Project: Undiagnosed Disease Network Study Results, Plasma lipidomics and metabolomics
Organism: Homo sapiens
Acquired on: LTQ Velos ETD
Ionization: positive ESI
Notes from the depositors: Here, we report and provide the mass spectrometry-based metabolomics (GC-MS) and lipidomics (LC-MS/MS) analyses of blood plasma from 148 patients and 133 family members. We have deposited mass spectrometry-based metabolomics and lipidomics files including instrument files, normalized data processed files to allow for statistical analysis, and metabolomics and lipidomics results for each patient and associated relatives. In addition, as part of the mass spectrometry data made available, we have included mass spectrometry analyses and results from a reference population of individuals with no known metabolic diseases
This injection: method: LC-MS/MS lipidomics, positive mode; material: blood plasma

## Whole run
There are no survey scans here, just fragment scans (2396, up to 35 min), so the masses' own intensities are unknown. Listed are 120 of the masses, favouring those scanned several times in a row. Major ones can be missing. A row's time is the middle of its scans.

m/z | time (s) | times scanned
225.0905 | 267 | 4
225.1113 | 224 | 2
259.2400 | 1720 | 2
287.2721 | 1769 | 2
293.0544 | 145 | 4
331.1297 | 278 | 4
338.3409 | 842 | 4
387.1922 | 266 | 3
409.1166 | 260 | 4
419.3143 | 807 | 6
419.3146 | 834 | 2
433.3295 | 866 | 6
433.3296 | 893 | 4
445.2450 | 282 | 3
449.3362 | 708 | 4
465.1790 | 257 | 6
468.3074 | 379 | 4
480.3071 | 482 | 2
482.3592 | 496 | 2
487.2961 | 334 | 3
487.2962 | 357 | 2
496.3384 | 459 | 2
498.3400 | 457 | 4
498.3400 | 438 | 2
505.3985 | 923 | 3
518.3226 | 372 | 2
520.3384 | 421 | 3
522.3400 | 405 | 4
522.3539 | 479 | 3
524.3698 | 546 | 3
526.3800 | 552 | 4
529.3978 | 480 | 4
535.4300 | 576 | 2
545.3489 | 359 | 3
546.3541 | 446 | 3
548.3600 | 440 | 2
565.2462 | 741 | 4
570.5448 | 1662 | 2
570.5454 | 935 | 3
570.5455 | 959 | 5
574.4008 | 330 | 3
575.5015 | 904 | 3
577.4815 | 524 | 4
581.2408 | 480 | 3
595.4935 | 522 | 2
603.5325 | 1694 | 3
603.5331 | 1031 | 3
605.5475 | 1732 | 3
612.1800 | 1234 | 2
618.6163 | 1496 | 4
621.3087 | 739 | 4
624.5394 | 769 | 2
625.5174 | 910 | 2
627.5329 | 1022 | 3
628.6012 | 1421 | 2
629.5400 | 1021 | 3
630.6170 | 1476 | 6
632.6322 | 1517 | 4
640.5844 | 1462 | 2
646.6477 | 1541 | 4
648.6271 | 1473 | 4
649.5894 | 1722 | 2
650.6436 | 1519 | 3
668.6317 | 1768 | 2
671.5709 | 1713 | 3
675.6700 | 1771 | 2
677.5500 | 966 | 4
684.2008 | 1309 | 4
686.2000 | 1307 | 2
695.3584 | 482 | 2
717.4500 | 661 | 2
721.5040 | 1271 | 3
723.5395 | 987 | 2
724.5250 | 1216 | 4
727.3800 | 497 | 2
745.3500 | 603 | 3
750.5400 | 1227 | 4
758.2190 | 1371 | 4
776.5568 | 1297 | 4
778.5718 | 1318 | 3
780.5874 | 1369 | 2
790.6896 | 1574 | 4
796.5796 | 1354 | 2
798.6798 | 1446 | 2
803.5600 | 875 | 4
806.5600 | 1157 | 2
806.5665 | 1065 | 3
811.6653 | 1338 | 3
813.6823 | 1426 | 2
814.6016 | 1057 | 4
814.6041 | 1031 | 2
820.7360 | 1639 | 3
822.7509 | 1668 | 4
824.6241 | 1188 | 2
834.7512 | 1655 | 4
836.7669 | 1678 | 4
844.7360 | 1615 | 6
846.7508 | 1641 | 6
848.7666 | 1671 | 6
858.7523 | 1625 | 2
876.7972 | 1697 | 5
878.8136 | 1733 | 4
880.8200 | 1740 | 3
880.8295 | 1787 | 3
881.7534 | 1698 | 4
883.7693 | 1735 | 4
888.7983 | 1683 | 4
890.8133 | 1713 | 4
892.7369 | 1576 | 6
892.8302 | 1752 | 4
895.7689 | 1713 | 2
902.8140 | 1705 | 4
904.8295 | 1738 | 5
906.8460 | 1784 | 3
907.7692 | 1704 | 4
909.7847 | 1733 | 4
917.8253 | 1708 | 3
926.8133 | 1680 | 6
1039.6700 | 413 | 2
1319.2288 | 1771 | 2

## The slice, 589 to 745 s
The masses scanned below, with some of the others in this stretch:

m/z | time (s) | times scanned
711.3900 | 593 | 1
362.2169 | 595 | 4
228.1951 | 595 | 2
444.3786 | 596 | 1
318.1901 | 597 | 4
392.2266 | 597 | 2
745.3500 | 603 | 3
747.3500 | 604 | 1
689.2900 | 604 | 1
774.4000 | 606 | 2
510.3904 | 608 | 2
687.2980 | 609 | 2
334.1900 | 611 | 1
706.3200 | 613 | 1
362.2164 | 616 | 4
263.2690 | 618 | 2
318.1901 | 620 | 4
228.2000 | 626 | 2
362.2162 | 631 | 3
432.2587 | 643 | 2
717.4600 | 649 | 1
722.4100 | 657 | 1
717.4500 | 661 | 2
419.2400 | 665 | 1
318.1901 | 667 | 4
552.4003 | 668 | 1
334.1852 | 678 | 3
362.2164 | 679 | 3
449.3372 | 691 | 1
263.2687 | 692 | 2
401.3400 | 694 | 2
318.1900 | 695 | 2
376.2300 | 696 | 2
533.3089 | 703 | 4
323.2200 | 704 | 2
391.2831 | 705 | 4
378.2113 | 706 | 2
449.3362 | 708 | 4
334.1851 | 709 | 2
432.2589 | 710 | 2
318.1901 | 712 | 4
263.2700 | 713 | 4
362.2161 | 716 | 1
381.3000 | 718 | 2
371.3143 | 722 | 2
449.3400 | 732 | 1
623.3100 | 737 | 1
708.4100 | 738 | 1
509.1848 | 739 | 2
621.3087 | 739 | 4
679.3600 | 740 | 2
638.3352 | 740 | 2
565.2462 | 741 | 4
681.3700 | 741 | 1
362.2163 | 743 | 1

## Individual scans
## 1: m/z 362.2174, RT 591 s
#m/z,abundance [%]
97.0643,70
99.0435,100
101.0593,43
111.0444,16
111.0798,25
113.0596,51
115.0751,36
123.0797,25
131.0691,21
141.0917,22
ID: Likely formula C17H28O7 ([M+NH4]+, ion C17H32NO7+).

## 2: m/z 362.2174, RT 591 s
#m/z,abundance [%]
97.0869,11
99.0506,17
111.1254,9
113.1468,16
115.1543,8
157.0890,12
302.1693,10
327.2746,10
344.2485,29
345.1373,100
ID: Ion formula C17H32NO7+; adduct and structure open. A better scan would help confirm this.

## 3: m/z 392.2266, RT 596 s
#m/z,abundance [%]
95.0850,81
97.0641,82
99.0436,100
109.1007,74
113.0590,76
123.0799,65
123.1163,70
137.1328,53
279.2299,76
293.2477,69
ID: Ion formula probably C18H34NO8+. The call may need more than this one scan.
Possible structures for C18H30O8 [M+NH4]+ (probability): C=C(C)C(=O)OCCOCCOCCOCCOCCOC(=O)C(=C)C: 26%; none of these: 74%

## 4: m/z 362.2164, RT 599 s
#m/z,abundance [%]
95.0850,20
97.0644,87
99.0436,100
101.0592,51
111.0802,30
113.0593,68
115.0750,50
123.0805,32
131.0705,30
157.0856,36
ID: Likely formula C17H28O7 ([M+NH4]+, ion C17H32NO7+).

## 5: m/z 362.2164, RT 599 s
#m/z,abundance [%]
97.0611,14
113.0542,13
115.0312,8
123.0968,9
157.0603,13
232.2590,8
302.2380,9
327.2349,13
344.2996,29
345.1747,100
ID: Ion formula C17H32NO7+; adduct and structure open. A better scan would help confirm this.

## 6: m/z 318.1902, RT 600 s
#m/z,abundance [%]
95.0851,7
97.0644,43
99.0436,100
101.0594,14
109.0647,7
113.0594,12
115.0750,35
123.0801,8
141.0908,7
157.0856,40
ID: Likely formula C15H24O6 ([M+NH4]+, ion C15H28NO6+).
Possible structures for C15H24O6 [M+NH4]+ (probability): CC=COC1C(C2COC(C)(C)O2)OC2OC(C)(C)OC21: 11%; none of these: 89%

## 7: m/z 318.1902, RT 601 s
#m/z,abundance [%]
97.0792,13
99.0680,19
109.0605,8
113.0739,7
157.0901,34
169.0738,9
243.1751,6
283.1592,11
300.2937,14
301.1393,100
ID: Ion formula C15H28NO6+; adduct and structure open. A better scan would help confirm this. Some main peaks are unassigned, so the spectrum may be mixed.

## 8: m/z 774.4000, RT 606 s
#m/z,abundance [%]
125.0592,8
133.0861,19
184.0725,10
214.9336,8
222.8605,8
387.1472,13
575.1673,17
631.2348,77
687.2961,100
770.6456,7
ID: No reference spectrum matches. Formula: undetermined. Low-mass fragments fit 133.0861 C6H13O3+, 125.0592 C7H9O2+. Possible markers: 133.0861 (polyethylene glycol unit).

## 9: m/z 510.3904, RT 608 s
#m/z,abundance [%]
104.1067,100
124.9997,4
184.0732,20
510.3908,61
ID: Probably LPC O-18:0, C26H56NO6P, as [M+H]+.

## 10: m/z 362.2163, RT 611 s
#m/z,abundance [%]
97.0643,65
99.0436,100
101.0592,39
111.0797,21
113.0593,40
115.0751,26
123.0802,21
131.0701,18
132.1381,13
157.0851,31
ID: Likely formula C17H28O7 ([M+NH4]+, ion C17H32NO7+).

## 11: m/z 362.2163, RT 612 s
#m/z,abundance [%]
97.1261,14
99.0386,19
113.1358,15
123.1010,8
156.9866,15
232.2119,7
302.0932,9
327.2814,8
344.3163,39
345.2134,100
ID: Ion formula C17H32NO7+; adduct and structure open. A better scan would help confirm this.

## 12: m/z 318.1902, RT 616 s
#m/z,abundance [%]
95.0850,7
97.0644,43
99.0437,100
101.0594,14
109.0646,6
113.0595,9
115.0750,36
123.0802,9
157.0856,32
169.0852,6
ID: Likely formula C15H24O6 ([M+NH4]+, ion C15H28NO6+).
Possible structures for C15H24O6 [M+NH4]+ (probability): CC=COC1C(C2COC(C)(C)O2)OC2OC(C)(C)OC21: 11%; none of these: 89%

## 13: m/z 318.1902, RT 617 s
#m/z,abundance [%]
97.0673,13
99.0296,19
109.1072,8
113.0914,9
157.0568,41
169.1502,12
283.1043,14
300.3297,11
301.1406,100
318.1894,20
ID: Ion formula C15H28NO6+; adduct and structure open. A better scan would help confirm this. Some main peaks are unassigned, so the spectrum may be mixed.

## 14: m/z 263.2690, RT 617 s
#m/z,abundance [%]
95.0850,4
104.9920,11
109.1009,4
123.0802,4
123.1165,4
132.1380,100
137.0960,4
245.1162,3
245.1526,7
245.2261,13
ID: Ion formula probably C14H35N2O2+.

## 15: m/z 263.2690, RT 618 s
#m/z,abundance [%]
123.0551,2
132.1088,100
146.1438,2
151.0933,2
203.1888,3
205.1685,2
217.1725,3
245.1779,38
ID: Ion formula probably C14H35N2O2+. A better scan would help confirm this. Some main peaks are unassigned, so the spectrum may be mixed.

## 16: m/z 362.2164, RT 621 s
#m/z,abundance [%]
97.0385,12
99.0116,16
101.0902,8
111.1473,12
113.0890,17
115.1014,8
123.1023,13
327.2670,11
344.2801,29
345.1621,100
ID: Ion formula C17H32NO7+; adduct and structure open. A better scan would help confirm this.

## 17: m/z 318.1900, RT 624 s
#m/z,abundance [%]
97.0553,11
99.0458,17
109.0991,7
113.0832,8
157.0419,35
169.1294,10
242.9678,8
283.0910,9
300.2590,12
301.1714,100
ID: Ion formula probably C15H28NO6+. A better scan would help confirm this. Some main peaks are unassigned, so the spectrum may be mixed.

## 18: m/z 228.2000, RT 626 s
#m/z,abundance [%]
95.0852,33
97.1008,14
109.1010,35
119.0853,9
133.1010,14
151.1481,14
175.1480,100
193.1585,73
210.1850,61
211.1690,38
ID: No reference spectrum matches. Formula: undetermined.

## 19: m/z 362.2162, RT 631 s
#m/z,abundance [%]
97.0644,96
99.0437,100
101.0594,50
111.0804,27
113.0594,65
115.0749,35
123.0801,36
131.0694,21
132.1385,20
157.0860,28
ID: Likely formula C17H28O7 ([M+NH4]+, ion C17H32NO7+).

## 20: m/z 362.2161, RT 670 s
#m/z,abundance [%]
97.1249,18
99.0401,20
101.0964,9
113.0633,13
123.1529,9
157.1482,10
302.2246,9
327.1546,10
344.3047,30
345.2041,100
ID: Ion formula C17H32NO7+; adduct and structure open. A better scan would help confirm this.

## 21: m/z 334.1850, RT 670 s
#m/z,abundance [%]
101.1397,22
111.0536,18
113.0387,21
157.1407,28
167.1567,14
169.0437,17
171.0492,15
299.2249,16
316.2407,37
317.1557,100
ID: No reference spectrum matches. Formula: undetermined. Low-mass fragments fit 113.0387 C9H5+.

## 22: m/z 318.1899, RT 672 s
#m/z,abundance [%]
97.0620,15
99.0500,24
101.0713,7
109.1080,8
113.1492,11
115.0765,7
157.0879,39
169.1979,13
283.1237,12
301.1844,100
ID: Ion formula C15H28NO6+; adduct and structure open. A better scan would help confirm this. Some main peaks are unassigned, so the spectrum may be mixed.

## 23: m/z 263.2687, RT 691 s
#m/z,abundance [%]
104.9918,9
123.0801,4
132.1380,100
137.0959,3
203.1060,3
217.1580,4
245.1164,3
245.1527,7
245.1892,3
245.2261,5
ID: Ion formula probably C14H35N2O2+.

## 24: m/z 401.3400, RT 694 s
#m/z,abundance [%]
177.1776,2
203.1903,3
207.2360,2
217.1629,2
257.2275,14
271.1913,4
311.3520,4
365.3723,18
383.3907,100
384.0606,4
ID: Ion formula C27H45O2+; adduct and structure open. A better scan would help confirm this. Some main peaks are unassigned, so the spectrum may be mixed.

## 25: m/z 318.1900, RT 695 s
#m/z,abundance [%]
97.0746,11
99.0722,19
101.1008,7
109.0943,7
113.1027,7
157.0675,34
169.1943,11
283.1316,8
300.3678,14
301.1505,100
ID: Ion formula probably C15H28NO6+. A better scan would help confirm this.

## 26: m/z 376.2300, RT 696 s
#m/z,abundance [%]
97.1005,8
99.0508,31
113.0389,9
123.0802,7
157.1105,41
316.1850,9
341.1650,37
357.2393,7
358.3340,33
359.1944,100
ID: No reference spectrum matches. Formula: undetermined. Low-mass fragments fit 123.0802 C8H11O+, 113.0389 C9H5+, 97.1005 C7H13+.

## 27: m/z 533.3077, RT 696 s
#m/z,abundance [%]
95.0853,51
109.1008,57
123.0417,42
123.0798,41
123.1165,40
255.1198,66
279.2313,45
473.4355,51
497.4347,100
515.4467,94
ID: Ion formula probably C30H45O8+. A better scan would help confirm this.

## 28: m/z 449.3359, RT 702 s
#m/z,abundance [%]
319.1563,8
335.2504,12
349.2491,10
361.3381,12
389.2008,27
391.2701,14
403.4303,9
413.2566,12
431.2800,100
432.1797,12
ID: Ion formula probably C26H45N2O4+. A better scan would help confirm this.

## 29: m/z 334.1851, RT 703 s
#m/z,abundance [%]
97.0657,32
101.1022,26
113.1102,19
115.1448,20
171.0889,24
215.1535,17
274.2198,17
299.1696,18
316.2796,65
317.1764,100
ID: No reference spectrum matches. Formula: undetermined.

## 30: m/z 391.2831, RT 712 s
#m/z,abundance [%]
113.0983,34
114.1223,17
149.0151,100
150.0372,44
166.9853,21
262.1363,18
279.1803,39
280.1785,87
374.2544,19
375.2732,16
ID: Ion formula probably C24H39O4+. A better scan would help confirm this. Some main peaks are unassigned, so the spectrum may be mixed.

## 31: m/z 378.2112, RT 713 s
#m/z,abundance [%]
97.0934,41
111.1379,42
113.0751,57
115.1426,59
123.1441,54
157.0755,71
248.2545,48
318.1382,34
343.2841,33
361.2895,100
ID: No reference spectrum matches. Formula: undetermined. Low-mass fragments fit 157.0755 C10H9N2+.

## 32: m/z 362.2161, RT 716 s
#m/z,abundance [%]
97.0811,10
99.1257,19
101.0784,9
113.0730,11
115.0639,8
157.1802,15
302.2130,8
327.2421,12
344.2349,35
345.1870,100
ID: Ion formula C17H32NO7+; adduct and structure open. A better scan would help confirm this.

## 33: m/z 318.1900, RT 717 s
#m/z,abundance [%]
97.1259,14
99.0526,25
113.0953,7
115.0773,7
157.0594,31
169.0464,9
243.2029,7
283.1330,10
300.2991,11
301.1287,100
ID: Ion formula C15H28NO6+; adduct and structure open. A better scan would help confirm this. Some main peaks are unassigned, so the spectrum may be mixed.

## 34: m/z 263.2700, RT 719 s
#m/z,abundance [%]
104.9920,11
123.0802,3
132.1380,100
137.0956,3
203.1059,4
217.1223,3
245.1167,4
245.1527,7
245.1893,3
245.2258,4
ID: Ion formula probably C14H35N2O2+.

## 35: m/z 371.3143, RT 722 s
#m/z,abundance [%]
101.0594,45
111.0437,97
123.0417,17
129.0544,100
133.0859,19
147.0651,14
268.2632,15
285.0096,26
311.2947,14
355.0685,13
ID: [M+H]+ of C22H42O4; best candidate, uncertain: Di(2-ethylhexyl) adipate, CCCCC(CC)COC(=O)CCCCC(=O)OCC(CC)CCCC.
Possible structures for C22H42O4 [M+H]+ (probability): Di(2-ethylhexyl) adipate, CCCCC(CC)COC(=O)CCCCC(=O)OCC(CC)CCCC: 66%; Dioctyl adipate, CCCCCCCCOC(=O)CCCCC(=O)OCCCCCCCC: 11%; none of these: 23%

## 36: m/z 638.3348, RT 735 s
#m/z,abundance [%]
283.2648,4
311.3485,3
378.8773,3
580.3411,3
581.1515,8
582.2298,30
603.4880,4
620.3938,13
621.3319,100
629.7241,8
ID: Ion formula probably C33H54NO7P2+. Another ion of the same compound would help confirm this.

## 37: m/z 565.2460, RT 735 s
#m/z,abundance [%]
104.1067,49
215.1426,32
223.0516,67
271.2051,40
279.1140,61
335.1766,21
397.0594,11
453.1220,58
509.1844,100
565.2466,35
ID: Ion formula probably C29H43O7P2+.

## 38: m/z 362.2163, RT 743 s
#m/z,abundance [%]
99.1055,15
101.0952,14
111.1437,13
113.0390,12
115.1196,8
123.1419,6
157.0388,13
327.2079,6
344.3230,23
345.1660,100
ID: Ion formula C17H32NO7+; adduct and structure open. A better scan would help confirm this.

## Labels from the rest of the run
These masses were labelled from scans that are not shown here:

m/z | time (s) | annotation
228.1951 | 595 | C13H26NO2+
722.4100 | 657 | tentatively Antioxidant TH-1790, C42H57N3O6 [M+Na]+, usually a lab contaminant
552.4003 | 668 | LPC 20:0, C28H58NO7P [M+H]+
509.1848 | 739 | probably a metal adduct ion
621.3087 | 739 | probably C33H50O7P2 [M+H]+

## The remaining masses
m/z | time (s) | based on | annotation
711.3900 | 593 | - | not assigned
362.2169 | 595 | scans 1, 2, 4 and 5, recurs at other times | probably C17H28O7 [M+NH4]+ (perhaps background, or a peak's tail)
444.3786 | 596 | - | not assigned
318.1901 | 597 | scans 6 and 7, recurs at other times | probably C15H24O6 [M+NH4]+ (perhaps background, or a peak's tail)
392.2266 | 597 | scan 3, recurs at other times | tentatively C18H34NO8+ (perhaps background, or a peak's tail)
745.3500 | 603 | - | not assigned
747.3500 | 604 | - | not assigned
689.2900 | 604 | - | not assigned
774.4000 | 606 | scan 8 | not assigned
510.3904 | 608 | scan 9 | likely LPC O-18:0, C26H56NO6P [M+H]+
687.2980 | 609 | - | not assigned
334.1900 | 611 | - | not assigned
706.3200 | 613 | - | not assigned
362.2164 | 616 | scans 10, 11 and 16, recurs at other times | probably C17H28O7 [M+NH4]+ (perhaps background, or a peak's tail)
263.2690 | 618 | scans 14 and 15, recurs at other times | tentatively C14H35N2O2+ (perhaps background, or a peak's tail)
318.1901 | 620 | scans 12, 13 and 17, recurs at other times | probably C15H24O6 [M+NH4]+ (perhaps background, or a peak's tail)
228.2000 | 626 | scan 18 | not assigned
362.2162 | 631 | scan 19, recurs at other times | probably C17H28O7 [M+NH4]+ (perhaps background, or a peak's tail)
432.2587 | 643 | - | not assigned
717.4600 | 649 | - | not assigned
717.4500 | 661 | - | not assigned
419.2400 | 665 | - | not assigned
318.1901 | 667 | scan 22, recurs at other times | probably C15H28NO6+ (the spectrum may be mixed) (perhaps background, or a peak's tail)
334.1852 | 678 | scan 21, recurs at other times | not assigned (perhaps background, or a peak's tail)
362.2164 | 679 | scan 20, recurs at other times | probably C17H32NO7+ (perhaps background, or a peak's tail)
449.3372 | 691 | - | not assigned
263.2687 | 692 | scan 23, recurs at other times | tentatively C14H35N2O2+ (perhaps background, or a peak's tail)
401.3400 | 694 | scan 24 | probably C27H45O2+ (the spectrum may be mixed)
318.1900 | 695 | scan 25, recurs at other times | tentatively C15H28NO6+ (perhaps background, or a peak's tail)
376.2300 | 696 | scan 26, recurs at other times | not assigned (perhaps background, or a peak's tail)
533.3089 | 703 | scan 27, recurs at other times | tentatively C30H45O8+ (perhaps background, or a peak's tail)
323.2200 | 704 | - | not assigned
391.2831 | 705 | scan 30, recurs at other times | tentatively C24H39O4+ (the spectrum may be mixed) (perhaps background, or a peak's tail)
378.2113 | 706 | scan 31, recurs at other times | not assigned (perhaps background, or a peak's tail)
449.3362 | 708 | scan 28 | tentatively C26H45N2O4+
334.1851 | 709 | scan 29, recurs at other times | not assigned (perhaps background, or a peak's tail)
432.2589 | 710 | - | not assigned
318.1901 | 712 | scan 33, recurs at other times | probably C15H28NO6+ (the spectrum may be mixed) (perhaps background, or a peak's tail)
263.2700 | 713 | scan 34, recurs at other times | tentatively C14H35N2O2+ (perhaps background, or a peak's tail)
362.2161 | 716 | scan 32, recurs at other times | probably C17H32NO7+ (perhaps background, or a peak's tail)
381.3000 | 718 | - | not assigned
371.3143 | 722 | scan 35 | tentatively Di(2-ethylhexyl) adipate, C22H42O4 [M+H]+, usually a lab contaminant
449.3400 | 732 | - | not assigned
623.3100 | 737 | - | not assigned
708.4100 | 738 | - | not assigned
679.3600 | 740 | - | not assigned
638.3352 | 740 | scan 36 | tentatively C33H54NO7P2+
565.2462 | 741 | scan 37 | tentatively C29H43O7P2+
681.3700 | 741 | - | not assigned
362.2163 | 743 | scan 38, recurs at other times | probably C17H32NO7+ (perhaps background, or a peak's tail)